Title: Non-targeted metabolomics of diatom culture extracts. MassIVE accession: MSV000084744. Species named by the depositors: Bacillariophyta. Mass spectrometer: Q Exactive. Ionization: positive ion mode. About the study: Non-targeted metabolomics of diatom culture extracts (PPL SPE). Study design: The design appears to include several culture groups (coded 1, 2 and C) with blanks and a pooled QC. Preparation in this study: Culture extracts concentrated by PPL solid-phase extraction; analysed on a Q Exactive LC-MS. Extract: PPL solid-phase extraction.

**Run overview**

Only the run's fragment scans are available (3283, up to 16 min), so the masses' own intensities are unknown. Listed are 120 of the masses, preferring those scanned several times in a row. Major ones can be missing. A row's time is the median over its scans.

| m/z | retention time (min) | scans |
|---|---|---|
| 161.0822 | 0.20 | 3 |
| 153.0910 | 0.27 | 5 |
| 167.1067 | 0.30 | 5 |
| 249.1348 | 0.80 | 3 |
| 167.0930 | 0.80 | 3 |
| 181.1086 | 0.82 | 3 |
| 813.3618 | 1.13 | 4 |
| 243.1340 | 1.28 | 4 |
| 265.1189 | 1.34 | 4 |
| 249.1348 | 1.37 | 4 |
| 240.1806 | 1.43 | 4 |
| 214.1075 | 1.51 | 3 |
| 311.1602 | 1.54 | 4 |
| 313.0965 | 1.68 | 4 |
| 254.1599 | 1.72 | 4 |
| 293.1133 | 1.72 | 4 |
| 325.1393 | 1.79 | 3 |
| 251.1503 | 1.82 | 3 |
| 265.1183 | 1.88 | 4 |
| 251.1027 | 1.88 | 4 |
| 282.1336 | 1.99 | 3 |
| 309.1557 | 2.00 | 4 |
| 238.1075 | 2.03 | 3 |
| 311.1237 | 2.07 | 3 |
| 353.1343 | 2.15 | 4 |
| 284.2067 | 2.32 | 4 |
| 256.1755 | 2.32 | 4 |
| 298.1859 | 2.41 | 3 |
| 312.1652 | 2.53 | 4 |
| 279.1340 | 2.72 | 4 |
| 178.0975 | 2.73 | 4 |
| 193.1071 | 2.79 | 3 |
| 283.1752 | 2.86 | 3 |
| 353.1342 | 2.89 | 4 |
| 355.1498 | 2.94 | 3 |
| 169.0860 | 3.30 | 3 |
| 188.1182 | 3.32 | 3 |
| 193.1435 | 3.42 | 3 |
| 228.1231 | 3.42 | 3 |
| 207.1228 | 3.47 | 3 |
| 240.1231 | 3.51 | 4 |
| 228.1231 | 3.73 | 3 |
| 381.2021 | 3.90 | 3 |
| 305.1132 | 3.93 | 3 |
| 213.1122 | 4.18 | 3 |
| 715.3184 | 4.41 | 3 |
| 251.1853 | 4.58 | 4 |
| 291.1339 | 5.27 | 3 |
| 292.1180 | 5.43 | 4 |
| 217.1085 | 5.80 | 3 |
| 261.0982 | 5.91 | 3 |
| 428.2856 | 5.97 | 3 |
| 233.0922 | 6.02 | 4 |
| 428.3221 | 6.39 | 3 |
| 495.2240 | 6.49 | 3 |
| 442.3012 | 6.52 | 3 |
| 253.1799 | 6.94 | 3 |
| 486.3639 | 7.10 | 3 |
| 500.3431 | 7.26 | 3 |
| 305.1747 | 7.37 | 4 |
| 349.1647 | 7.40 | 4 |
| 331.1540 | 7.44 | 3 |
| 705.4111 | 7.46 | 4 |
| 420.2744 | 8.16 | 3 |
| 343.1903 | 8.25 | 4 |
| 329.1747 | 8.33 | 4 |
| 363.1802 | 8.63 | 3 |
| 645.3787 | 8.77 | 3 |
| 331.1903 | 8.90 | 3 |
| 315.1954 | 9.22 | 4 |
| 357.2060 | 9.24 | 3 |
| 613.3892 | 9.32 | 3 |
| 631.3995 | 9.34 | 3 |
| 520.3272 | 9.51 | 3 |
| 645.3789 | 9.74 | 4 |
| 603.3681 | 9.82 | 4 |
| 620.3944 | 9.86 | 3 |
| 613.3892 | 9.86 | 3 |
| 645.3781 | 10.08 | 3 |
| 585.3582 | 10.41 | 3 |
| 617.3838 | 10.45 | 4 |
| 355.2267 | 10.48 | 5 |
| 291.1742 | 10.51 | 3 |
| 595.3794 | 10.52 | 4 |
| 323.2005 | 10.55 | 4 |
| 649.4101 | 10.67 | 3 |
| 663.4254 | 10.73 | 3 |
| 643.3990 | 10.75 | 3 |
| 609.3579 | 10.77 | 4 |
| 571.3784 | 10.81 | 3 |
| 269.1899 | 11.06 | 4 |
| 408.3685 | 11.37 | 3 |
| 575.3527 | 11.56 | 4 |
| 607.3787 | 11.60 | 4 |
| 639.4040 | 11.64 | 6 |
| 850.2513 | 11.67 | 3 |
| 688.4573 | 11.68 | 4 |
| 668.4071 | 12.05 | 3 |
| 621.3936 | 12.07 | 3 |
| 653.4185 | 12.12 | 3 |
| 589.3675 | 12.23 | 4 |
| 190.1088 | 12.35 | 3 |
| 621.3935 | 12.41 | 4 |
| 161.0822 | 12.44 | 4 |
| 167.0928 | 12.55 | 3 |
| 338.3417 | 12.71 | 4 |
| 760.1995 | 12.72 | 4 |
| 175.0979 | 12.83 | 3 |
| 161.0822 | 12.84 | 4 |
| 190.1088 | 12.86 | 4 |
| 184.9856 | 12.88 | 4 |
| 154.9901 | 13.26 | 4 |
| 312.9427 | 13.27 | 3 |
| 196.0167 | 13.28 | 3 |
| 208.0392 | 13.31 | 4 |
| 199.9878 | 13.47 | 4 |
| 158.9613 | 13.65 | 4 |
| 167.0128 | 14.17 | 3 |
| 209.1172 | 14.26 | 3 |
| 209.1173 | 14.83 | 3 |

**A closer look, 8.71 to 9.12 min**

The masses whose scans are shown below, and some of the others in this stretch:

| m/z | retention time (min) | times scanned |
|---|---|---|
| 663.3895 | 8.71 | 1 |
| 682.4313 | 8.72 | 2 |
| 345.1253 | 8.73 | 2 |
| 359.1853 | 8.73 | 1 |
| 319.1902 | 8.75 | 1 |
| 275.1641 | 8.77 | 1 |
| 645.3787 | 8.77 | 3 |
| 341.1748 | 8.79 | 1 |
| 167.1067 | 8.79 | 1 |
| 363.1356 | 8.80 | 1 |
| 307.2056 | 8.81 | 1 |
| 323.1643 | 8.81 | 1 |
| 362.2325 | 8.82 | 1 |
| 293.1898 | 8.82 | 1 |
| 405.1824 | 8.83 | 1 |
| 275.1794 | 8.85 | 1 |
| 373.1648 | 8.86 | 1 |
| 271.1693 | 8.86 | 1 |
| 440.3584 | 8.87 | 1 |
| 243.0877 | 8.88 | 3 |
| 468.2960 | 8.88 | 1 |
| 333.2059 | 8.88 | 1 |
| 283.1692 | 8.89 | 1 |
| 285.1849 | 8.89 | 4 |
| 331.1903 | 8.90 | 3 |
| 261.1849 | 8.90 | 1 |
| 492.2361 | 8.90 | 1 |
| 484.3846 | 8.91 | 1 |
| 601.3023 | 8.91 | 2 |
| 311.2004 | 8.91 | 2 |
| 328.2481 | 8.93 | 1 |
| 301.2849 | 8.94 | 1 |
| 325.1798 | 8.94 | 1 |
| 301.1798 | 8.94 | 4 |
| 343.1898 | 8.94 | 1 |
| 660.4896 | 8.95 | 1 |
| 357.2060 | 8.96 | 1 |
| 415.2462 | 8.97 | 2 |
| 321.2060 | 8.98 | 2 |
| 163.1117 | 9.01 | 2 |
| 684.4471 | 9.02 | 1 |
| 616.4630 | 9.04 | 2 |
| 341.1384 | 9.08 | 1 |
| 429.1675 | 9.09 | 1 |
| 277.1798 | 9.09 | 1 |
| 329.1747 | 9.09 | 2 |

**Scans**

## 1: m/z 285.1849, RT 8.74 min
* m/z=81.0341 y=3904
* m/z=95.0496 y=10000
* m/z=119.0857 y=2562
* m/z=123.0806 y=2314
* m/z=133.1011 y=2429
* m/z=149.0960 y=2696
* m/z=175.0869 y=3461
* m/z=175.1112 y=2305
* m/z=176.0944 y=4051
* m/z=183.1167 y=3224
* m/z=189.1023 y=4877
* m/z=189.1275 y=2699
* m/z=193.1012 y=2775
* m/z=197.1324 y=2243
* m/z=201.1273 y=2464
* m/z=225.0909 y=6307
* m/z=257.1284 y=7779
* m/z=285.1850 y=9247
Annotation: Composition C19H25O2+; not identified further.
Peaks:
  81.0341: C5H5O+
  95.0496: C6H7O+
  119.0857: C9H11+
  175.1112: C12H15O+
  183.1167: C14H15+
  189.1275: C13H17O+ (loss of C6H8O)
  197.1324: C15H17+ (loss of C4H8O2)
  201.1273: C14H17O+ (loss of C5H8O)
  285.1850: C19H25O2+ precursor

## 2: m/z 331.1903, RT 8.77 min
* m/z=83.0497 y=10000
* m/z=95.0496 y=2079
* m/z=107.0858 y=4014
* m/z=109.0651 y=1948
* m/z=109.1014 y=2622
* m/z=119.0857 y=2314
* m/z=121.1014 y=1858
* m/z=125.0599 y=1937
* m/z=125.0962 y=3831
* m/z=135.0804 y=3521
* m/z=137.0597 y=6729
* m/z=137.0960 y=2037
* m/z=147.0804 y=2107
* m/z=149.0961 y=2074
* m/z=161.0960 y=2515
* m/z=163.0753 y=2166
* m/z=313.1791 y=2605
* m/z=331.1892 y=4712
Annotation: Composition C20H27O4+; not identified further.
Peaks:
  83.0497: C5H7O+
  95.0496: C6H7O+
  107.0858: C8H11+
  109.0651: C7H9O+
  109.1014: C8H13+
  119.0857: C9H11+
  125.0599: C7H9O2+
  125.0962: C8H13O+
  137.0597: C8H9O2+
  137.0960: C9H13O+
  147.0804: C10H11O+
  161.0960: C11H13O+
  163.0753: C10H11O2+
  313.1791: C20H25O3+ (loss of H2O)
  331.1892: C20H27O4+ precursor

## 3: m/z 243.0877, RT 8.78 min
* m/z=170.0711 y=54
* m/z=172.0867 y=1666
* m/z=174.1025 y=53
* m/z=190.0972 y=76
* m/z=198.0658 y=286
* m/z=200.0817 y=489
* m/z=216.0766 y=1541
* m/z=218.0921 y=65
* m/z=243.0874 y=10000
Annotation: [M+H]+, C12H10N4O2, Cc1cc2nc3nc(O)nc(O)c3nc2cc1C, lumichrome [level 2] Isomers are not excluded. (Pteridines and derivatives).
Peaks:
  172.0867: C10H10N3+ (loss of C2HNO2)
  198.0658: C11H8N3O+ (loss of CH3NO)
  200.0817: C11H10N3O+ (loss of HNCO)
  216.0766: C11H10N3O2+ (loss of HCN)
  243.0874: C12H11N4O2+ precursor

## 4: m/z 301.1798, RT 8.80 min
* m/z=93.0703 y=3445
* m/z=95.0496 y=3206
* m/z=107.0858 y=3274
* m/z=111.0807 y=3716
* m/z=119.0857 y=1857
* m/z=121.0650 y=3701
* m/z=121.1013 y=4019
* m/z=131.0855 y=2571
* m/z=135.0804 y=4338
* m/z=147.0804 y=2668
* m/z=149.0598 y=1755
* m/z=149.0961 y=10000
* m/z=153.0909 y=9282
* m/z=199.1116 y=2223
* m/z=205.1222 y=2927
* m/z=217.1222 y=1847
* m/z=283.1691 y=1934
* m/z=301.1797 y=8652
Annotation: Composition C19H25O3+; not identified further.
Peaks:
  93.0703: C7H9+
  95.0496: C6H7O+
  107.0858: C8H11+
  111.0807: C7H11O+
  119.0857: C9H11+
  121.0650: C8H9O+
  131.0855: C10H11+
  147.0804: C10H11O+
  149.0598: C9H9O2+
  153.0909: C9H13O2+
  199.1116: C14H15O+
  205.1222: C13H17O2+ (loss of C6H8O)
  217.1222: C14H17O2+ (loss of C5H8O)
  283.1691: C19H23O2+ (loss of H2O)
  301.1797: C19H25O3+ precursor

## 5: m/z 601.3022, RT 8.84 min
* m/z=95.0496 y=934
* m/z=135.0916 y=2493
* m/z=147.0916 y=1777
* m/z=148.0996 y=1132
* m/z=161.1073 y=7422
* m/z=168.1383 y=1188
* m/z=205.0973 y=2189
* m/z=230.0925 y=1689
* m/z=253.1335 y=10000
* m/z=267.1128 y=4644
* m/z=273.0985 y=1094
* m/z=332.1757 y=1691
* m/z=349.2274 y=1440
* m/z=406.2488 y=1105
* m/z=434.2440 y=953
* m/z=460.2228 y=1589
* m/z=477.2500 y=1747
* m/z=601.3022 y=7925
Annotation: Ranked ion formulas (unconfirmed): C34H41N4O6+ 0.16. Fragments with one fitting formula: 168.1383 C10H18NO+, 161.1073 C10H13N2+, 147.0916 C9H11N2+, 95.0496 C6H7O+.

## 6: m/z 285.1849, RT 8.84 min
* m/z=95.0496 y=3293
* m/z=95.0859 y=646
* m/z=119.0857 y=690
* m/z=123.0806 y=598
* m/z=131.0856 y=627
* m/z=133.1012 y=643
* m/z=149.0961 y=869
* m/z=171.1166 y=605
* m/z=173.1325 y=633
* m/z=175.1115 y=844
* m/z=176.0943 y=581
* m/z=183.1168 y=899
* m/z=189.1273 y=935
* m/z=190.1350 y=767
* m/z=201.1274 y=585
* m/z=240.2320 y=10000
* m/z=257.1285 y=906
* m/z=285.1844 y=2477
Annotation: Ion formula probably C19H25O2+.

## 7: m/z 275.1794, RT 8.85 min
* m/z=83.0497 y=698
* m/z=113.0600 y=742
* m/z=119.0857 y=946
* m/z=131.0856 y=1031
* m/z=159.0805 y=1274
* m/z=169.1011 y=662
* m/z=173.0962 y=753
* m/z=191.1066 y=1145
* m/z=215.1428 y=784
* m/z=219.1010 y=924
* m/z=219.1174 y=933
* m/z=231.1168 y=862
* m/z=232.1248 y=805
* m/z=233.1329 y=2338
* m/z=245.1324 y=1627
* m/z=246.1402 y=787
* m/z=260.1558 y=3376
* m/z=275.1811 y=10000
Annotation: Ion formula probably C21H23+. Another ion of the same compound would help confirm this.
Peaks:
  119.0857: C9H11+
  131.0856: C10H11+
  169.1011: C13H13+
  219.1174: C17H15+ (loss of C4H8)
  231.1168: C18H15+ (loss of C3H8)
  232.1248: C18H16+•
  233.1329: C18H17+ (loss of C3H6)
  245.1324: C19H17+ (loss of C2H6)
  246.1402: C19H18+•
  260.1558: C20H20+•
  275.1811: C21H23+ precursor

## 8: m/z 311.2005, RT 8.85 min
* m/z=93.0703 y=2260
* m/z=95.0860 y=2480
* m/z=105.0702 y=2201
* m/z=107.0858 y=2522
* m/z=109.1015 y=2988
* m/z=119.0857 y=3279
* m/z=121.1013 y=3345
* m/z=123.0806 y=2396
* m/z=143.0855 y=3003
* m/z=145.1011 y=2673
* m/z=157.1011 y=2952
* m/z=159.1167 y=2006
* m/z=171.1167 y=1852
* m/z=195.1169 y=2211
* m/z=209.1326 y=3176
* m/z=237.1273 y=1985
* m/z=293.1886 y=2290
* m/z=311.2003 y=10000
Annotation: Composition C21H27O2+; not identified further.
Peaks:
  93.0703: C7H9+
  95.0860: C7H11+
  105.0702: C8H9+
  107.0858: C8H11+
  109.1015: C8H13+
  119.0857: C9H11+
  143.0855: C11H11+
  157.1011: C12H13+
  159.1167: C12H15+
  171.1167: C13H15+
  195.1169: C15H15+
  209.1326: C16H17+
  237.1273: C17H17O+ (loss of C4H10O)
  311.2003: C21H27O2+ precursor

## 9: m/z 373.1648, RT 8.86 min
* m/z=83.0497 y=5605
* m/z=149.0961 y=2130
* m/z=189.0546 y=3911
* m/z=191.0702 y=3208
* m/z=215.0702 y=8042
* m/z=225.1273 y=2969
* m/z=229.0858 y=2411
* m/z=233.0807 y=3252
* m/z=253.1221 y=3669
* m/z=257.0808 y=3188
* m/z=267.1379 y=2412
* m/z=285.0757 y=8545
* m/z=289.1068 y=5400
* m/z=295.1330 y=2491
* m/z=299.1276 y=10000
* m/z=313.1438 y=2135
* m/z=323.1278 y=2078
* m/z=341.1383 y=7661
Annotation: Composition C21H25O6+; not identified further.
Peaks:
  83.0497: C5H7O+
  189.0546: C11H9O3+
  191.0702: C11H11O3+
  215.0702: C13H11O3+
  225.1273: C16H17O+
  229.0858: C14H13O3+
  233.0807: C13H13O4+
  253.1221: C17H17O2+
  257.0808: C15H13O4+
  267.1379: C18H19O2+
  285.0757: C16H13O5+ (loss of C5H12O)
  289.1068: C16H17O5+ (loss of C5H8O)
  295.1330: C19H19O3+ (loss of C2H6O3)
  299.1276: C18H19O4+ (loss of C3H6O2)
  313.1438: C19H21O4+ (loss of C2H4O2)
  323.1278: C20H19O4+
  341.1383: C20H21O5+ (loss of CH4O)

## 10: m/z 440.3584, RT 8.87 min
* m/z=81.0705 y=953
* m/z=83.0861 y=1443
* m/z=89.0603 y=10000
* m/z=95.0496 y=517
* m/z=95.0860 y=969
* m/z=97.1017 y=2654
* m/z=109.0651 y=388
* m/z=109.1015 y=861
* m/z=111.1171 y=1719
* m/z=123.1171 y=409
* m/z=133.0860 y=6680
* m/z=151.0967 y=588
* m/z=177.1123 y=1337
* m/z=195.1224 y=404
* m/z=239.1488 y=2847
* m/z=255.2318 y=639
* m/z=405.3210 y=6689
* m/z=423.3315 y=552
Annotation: Likely formula C22H46O7 ([M+NH4]+, ion C22H50NO7+).
Peaks:
  81.0705: C6H9+
  83.0861: C6H11+
  89.0603: C4H9O2+
  95.0496: C6H7O+
  95.0860: C7H11+
  97.1017: C7H13+
  109.1015: C8H13+
  111.1171: C8H15+
  123.1171: C9H15+
  151.0967: C6H15O4+
  177.1123: C8H17O4+
  195.1224: C8H19O5+
  239.1488: C10H23O6+
  405.3210: C22H45O6+ (loss of H2O + NH3)
  423.3315: C22H47O7+ (loss of NH3)

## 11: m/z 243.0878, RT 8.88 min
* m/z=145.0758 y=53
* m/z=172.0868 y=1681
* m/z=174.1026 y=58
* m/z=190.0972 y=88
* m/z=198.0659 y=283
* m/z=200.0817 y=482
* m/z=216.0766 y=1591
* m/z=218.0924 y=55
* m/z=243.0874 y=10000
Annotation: Neutral formula C12H10N4O2 ([M+H]+); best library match lumichrome, SMILES Cc1cc2nc3nc(O)nc(O)c3nc2cc1C.
Peaks:
  172.0868: C10H10N3+ (loss of C2HNO2)
  198.0659: C11H8N3O+ (loss of CH3NO)
  200.0817: C11H10N3O+ (loss of HNCO)
  216.0766: C11H10N3O2+ (loss of HCN)
  243.0874: C12H11N4O2+ precursor

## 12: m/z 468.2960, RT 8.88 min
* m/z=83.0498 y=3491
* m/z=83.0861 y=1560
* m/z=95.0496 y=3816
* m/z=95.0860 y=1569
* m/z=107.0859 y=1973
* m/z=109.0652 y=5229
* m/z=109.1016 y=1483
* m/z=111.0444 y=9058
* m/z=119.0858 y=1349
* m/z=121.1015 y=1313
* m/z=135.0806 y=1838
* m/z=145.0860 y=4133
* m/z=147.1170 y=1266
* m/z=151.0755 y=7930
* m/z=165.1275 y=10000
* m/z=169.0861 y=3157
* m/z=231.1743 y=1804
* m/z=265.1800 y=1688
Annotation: Ion formula probably C25H42NO7+.
Peaks:
  83.0498: C5H7O+
  83.0861: C6H11+
  95.0496: C6H7O+
  95.0860: C7H11+
  107.0859: C8H11+
  109.0652: C7H9O+
  109.1016: C8H13+
  111.0444: C6H7O2+
  119.0858: C9H11+
  147.1170: C11H15+
  151.0755: C9H11O2+
  165.1275: C11H17O+
  169.0861: C9H13O3+
  231.1743: C16H23O+
  265.1800: C16H25O3+

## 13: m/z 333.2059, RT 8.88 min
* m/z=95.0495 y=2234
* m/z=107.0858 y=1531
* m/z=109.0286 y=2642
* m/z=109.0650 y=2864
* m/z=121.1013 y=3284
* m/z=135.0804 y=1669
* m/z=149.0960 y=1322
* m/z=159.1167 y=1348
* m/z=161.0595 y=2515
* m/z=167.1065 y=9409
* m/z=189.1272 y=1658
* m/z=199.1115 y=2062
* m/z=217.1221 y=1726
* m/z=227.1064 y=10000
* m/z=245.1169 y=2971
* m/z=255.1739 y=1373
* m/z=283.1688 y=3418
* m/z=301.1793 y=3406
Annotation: Composition C20H29O4+; not identified further.
Peaks:
  95.0495: C6H7O+
  107.0858: C8H11+
  109.0286: C6H5O2+
  109.0650: C7H9O+
  159.1167: C12H15+
  161.0595: C10H9O2+
  167.1065: C10H15O2+
  189.1272: C13H17O+
  199.1115: C14H15O+
  217.1221: C14H17O2+
  245.1169: C15H17O3+ (loss of C5H12O)
  255.1739: C18H23O+ (loss of C2H6O3)
  283.1688: C19H23O2+
  301.1793: C19H25O3+ (loss of CH4O)

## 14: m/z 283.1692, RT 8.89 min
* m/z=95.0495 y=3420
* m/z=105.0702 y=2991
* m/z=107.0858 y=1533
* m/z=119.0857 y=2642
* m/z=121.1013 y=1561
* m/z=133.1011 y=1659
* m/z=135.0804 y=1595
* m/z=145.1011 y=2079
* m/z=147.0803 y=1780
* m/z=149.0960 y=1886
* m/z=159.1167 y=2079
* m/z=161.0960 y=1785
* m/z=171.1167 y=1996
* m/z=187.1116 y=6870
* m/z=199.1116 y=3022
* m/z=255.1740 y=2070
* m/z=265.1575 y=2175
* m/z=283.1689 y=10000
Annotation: Composition C19H23O2+; not identified further.
Peaks:
  95.0495: C6H7O+
  105.0702: C8H9+
  107.0858: C8H11+
  119.0857: C9H11+
  147.0803: C10H11O+
  159.1167: C12H15+
  161.0960: C11H13O+
  171.1167: C13H15+
  187.1116: C13H15O+ (loss of C6H8O)
  199.1116: C14H15O+ (loss of C5H8O)
  255.1740: C18H23O+ (loss of CO)
  283.1689: C19H23O2+ precursor

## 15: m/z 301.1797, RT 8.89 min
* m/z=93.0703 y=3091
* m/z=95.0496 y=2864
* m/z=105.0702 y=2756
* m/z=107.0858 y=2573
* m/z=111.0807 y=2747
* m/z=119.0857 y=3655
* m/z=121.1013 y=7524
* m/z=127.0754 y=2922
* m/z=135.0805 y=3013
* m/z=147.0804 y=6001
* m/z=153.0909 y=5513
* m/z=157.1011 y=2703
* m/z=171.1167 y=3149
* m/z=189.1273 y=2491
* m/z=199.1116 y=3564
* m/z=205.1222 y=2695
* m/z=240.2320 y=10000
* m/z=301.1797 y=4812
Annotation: Composition C19H25O3+; not identified further.
Peaks:
  93.0703: C7H9+
  95.0496: C6H7O+
  105.0702: C8H9+
  107.0858: C8H11+
  111.0807: C7H11O+
  119.0857: C9H11+
  127.0754: C7H11O2+
  147.0804: C10H11O+
  153.0909: C9H13O2+
  157.1011: C12H13+
  171.1167: C13H15+
  189.1273: C13H17O+
  199.1116: C14H15O+
  205.1222: C13H17O2+ (loss of C6H8O)
  301.1797: C19H25O3+ precursor
Ranked candidates for C19H24O3 [M+H]+:
  CC(C=CC1=C(C)C(=O)CC1(C)C)=CC=CC(C)=CC(=O)O (in silico), p=12%
  Globostelletins C, CC(C=CC=O)=C1C(=O)CC2C3CCC(=O)CC3CCC12C, p=4%
  something else, p=84%

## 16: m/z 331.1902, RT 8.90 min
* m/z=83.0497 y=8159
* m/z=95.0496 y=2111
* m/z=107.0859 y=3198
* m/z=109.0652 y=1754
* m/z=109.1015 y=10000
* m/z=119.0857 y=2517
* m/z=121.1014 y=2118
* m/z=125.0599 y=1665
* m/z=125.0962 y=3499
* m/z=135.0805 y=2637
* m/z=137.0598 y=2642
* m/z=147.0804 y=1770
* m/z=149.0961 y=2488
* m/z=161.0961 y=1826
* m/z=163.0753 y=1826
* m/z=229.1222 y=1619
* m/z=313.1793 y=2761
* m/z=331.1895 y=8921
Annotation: Composition C20H27O4+; not identified further.
Peaks:
  83.0497: C5H7O+
  95.0496: C6H7O+
  107.0859: C8H11+
  109.0652: C7H9O+
  109.1015: C8H13+
  119.0857: C9H11+
  125.0599: C7H9O2+
  125.0962: C8H13O+
  137.0598: C8H9O2+
  147.0804: C10H11O+
  161.0961: C11H13O+
  163.0753: C10H11O2+
  229.1222: C15H17O2+
  313.1793: C20H25O3+ (loss of H2O)
  331.1895: C20H27O4+ precursor

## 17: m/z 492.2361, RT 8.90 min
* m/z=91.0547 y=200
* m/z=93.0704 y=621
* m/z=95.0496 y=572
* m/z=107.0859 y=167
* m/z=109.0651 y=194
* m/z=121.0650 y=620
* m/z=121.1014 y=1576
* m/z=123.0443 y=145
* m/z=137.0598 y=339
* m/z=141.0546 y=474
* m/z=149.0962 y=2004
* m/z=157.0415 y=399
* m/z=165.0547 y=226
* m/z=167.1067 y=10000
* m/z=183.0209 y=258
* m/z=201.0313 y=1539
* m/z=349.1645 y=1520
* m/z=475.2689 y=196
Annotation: Ranked ion formulas (unconfirmed): C22H39NO9P+ 0.28. Fragments with one fitting formula: 121.0650 C8H9O+, 95.0496 C6H7O+, 93.0704 C7H9+.

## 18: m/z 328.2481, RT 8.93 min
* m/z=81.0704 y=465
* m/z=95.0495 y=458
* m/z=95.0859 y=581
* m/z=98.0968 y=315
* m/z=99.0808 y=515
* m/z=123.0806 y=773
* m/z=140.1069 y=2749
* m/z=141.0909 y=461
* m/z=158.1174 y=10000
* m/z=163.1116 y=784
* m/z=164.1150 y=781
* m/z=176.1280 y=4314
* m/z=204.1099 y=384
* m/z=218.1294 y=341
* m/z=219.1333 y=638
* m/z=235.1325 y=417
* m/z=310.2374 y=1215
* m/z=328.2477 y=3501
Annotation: Likely CC(C)CC1NC(=O)CCCCCCCC(C)OC(=O)CC1O or a close isomer (C18H33NO4, [M+H]+).
Peaks:
  81.0704: C6H9+
  95.0495: C6H7O+
  95.0859: C7H11+
  99.0808: C6H11O+
  140.1069: C8H14NO+
  141.0909: C8H13O2+
  158.1174: C8H16NO2+
  163.1116: C11H15O+
  176.1280: C8H18NO3+
  310.2374: C18H32NO3+ (loss of H2O)
  328.2477: C18H34NO4+ precursor
Ranked candidates for C18H33NO4 [M+H]+:
  CC(C)CC1NC(=O)CCCCCCCC(C)OC(=O)CC1O, p=31%
  something else, p=69%

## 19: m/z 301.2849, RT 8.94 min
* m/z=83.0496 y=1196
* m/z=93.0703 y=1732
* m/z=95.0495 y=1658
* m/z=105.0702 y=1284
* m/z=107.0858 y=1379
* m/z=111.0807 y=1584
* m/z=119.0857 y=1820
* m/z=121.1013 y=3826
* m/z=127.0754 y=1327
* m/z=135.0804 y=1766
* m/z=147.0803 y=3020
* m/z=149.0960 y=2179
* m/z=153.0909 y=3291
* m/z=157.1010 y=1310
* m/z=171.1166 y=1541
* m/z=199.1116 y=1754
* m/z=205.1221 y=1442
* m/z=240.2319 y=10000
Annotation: Ranked ion formulas (unconfirmed): C17H37N2O2+ 0.50. The first would be C17H36N2O2 as [M+H]+. Assuming C17H37N2O2+: peaks explained: 240.2319 C15H30NO+, 153.0909 C9H13O2+, 127.0754 C7H11O2+, 119.0857 C9H11+, 111.0807 C7H11O+, 107.0858 C8H11+, 105.0702 C8H9+, 95.0495 C6H7O+, 93.0703 C7H9+, 83.0496 C5H7O+.

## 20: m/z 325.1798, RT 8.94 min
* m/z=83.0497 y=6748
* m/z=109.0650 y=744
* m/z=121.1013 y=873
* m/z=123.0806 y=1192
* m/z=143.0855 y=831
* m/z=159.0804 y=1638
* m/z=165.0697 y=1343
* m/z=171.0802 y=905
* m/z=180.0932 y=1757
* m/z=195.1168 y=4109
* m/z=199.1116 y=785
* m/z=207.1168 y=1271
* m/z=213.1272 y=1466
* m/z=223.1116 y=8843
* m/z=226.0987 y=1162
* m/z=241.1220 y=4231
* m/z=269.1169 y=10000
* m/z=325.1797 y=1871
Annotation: Composition C21H25O3+; not identified further.
Peaks:
  83.0497: C5H7O+
  109.0650: C7H9O+
  143.0855: C11H11+
  159.0804: C11H11O+
  165.0697: C13H9+
  171.0802: C12H11O+
  180.0932: C14H12+•
  195.1168: C15H15+
  199.1116: C14H15O+
  207.1168: C16H15+
  213.1272: C15H17O+
  223.1116: C16H15O+
  226.0987: C15H14O2+•
  241.1220: C16H17O2+ (loss of C5H8O)
  269.1169: C17H17O3+ (loss of C4H8)
  325.1797: C21H25O3+ precursor

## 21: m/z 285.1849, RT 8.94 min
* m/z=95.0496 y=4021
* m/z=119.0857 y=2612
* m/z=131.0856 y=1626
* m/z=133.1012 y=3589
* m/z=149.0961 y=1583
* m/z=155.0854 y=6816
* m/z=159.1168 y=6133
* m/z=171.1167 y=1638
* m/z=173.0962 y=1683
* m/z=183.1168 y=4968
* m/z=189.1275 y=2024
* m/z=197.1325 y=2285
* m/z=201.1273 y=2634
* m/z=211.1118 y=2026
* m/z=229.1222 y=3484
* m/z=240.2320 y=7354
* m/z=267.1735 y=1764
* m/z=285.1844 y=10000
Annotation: Composition C19H25O2+; not identified further.
Peaks:
  95.0496: C6H7O+
  119.0857: C9H11+
  131.0856: C10H11+
  155.0854: C12H11+
  159.1168: C12H15+
  171.1167: C13H15+
  173.0962: C12H13O+
  183.1168: C14H15+
  189.1275: C13H17O+ (loss of C6H8O)
  197.1325: C15H17+ (loss of C4H8O2)
  201.1273: C14H17O+ (loss of C5H8O)
  211.1118: C15H15O+ (loss of C4H10O)
  229.1222: C15H17O2+ (loss of C4H8)
  285.1844: C19H25O2+ precursor

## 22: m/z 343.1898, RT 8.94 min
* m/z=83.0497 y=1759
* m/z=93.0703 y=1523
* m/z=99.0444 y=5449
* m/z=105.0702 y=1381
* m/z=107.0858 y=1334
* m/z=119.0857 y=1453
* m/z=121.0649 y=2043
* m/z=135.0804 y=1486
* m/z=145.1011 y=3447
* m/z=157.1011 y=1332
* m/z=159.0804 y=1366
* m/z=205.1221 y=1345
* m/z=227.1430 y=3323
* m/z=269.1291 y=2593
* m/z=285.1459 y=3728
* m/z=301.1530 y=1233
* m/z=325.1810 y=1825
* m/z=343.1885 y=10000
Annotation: Fragments with one fitting formula: 157.1011 C12H13+, 121.0649 C8H9O+, 119.0857 C9H11+, 107.0858 C8H11+, 105.0702 C8H9+, 99.0444 C5H7O2+, 93.0703 C7H9+, 83.0497 C5H7O+.

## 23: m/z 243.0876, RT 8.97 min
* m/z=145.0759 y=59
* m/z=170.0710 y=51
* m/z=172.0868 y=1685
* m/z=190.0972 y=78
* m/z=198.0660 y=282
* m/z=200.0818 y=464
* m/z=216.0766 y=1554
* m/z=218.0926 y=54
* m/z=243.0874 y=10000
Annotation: Putatively lumichrome (C12H10N4O2, [M+H]+): Cc1cc2nc3nc(O)nc(O)c3nc2cc1C Stereochemistry is not determined. (Organoheterocyclic compounds > Pteridines and derivatives).
Peaks:
  172.0868: C10H10N3+ (loss of C2HNO2)
  198.0660: C11H8N3O+ (loss of CH3NO)
  200.0818: C11H10N3O+ (loss of HNCO)
  216.0766: C11H10N3O2+ (loss of HCN)
  243.0874: C12H11N4O2+ precursor

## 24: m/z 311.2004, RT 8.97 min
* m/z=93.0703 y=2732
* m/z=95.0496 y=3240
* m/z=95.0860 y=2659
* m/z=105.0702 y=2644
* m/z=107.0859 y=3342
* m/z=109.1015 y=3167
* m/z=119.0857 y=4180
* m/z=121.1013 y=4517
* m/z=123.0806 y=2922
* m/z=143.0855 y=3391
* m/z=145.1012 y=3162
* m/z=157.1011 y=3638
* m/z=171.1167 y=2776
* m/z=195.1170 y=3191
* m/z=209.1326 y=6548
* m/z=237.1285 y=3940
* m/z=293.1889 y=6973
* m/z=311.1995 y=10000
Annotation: Composition C21H27O2+; not identified further.
Peaks:
  93.0703: C7H9+
  95.0496: C6H7O+
  95.0860: C7H11+
  105.0702: C8H9+
  107.0859: C8H11+
  109.1015: C8H13+
  119.0857: C9H11+
  143.0855: C11H11+
  157.1011: C12H13+
  171.1167: C13H15+
  195.1170: C15H15+
  209.1326: C16H17+
  237.1285: C17H17O+ (loss of C4H10O)
  311.1995: C21H27O2+ precursor

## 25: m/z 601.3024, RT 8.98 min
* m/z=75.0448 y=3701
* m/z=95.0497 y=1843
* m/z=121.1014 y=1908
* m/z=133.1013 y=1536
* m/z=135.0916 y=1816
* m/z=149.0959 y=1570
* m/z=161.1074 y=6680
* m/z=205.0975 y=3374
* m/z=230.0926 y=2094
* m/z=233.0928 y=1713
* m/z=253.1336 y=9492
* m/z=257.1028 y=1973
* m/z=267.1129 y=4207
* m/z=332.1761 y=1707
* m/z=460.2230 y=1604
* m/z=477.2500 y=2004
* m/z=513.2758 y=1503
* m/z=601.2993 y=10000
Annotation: Ranked ion formulas (unconfirmed): C34H41N4O6+ 0.09. Fragments with one fitting formula: 161.1074 C10H13N2+, 95.0497 C6H7O+.

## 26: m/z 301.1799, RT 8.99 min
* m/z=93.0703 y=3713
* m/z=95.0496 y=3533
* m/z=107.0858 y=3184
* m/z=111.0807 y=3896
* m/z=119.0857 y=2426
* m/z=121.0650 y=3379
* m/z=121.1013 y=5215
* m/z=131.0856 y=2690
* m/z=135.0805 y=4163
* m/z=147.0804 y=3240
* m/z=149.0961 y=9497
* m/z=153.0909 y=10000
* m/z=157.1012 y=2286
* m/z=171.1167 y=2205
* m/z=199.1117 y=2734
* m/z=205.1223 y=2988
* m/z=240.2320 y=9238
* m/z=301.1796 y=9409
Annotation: Composition C19H25O3+; not identified further. Possibly formed in the source.
Peaks:
  93.0703: C7H9+
  95.0496: C6H7O+
  107.0858: C8H11+
  111.0807: C7H11O+
  119.0857: C9H11+
  121.0650: C8H9O+
  131.0856: C10H11+
  147.0804: C10H11O+
  153.0909: C9H13O2+
  157.1012: C12H13+
  171.1167: C13H15+
  199.1117: C14H15O+
  205.1223: C13H17O2+ (loss of C6H8O)
  301.1796: C19H25O3+ precursor

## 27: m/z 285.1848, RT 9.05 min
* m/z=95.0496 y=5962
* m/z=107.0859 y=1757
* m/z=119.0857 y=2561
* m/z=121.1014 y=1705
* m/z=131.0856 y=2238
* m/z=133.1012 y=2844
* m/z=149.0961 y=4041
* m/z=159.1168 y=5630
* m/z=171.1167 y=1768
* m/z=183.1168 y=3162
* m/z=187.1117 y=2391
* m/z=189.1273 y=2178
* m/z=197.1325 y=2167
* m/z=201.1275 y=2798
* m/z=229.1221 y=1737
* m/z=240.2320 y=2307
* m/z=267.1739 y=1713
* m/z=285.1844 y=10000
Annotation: Composition C19H25O2+; not identified further.
Peaks:
  95.0496: C6H7O+
  107.0859: C8H11+
  119.0857: C9H11+
  131.0856: C10H11+
  159.1168: C12H15+
  171.1167: C13H15+
  183.1168: C14H15+
  187.1117: C13H15O+ (loss of C6H10O)
  189.1273: C13H17O+ (loss of C6H8O)
  197.1325: C15H17+ (loss of C4H8O2)
  201.1275: C14H17O+ (loss of C5H8O)
  229.1221: C15H17O2+ (loss of C4H8)
  267.1739: C19H23O+ (loss of H2O)
  285.1844: C19H25O2+ precursor

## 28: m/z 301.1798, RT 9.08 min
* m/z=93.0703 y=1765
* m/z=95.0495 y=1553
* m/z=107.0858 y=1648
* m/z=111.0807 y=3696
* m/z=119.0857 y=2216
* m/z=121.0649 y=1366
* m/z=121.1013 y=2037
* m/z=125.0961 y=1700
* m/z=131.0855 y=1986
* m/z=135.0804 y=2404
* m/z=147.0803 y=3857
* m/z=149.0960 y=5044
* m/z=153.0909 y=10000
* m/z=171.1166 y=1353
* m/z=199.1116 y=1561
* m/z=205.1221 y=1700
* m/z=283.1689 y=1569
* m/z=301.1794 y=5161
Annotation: Composition C19H25O3+; not identified further. Possibly formed in the source.
Peaks:
  93.0703: C7H9+
  95.0495: C6H7O+
  107.0858: C8H11+
  111.0807: C7H11O+
  119.0857: C9H11+
  121.0649: C8H9O+
  125.0961: C8H13O+
  131.0855: C10H11+
  147.0803: C10H11O+
  153.0909: C9H13O2+
  171.1166: C13H15+
  199.1116: C14H15O+
  205.1221: C13H17O2+ (loss of C6H8O)
  283.1689: C19H23O2+ (loss of H2O)
  301.1794: C19H25O3+ precursor

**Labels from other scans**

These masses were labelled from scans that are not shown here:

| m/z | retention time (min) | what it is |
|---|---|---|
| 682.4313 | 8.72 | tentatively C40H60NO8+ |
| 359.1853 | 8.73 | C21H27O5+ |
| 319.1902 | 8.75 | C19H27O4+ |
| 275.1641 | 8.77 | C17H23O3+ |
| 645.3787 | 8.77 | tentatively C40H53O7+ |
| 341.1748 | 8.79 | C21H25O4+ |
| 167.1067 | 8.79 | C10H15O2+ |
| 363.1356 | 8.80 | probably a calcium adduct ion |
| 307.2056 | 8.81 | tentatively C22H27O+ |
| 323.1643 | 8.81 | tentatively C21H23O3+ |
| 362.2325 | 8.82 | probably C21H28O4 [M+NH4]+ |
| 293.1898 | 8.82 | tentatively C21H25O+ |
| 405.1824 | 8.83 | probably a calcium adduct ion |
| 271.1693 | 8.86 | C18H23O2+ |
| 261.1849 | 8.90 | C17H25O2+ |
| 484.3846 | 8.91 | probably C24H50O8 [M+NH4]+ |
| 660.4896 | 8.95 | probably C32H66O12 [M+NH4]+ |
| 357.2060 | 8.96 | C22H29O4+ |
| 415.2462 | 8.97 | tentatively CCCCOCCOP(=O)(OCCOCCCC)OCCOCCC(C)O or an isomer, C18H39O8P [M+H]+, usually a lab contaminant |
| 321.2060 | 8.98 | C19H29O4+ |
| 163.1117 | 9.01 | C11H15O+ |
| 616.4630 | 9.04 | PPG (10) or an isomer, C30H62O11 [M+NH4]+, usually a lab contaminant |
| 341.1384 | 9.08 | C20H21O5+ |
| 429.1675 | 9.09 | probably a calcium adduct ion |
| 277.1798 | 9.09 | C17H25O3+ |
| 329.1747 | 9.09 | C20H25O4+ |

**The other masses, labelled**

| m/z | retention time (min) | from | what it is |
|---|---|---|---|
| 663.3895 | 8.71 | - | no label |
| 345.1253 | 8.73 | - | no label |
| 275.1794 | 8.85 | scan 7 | tentatively C21H23+ |
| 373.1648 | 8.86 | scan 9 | C21H25O6+ |
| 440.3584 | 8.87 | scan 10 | probably C22H46O7 [M+NH4]+ |
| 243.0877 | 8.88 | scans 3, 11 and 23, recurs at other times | putatively lumichrome, C12H10N4O2 [M+H]+ (perhaps background, or a peak's tail) |
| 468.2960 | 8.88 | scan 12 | tentatively C25H42NO7+ |
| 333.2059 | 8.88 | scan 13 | C20H29O4+ |
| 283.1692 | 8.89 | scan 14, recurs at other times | C19H23O2+ (perhaps background, or a peak's tail) |
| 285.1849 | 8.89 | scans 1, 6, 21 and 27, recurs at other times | C19H25O2+ (perhaps background, or a peak's tail) |
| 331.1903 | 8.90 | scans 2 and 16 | C20H27O4+ |
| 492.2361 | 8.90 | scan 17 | no label |
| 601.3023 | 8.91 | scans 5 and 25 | no label |
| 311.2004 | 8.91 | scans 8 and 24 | C21H27O2+ |
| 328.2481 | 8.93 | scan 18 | likely CC(C)CC1NC(=O)CCCCCCCC(C)OC(=O)CC1O or an isomer, C18H33NO4 [M+H]+ |
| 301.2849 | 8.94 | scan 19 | no label |
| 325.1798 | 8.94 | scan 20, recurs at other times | C21H25O3+ (perhaps background, or a peak's tail) |
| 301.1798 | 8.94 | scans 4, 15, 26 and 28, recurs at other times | C19H25O3+ (perhaps background, or a peak's tail) |
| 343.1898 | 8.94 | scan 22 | no label |
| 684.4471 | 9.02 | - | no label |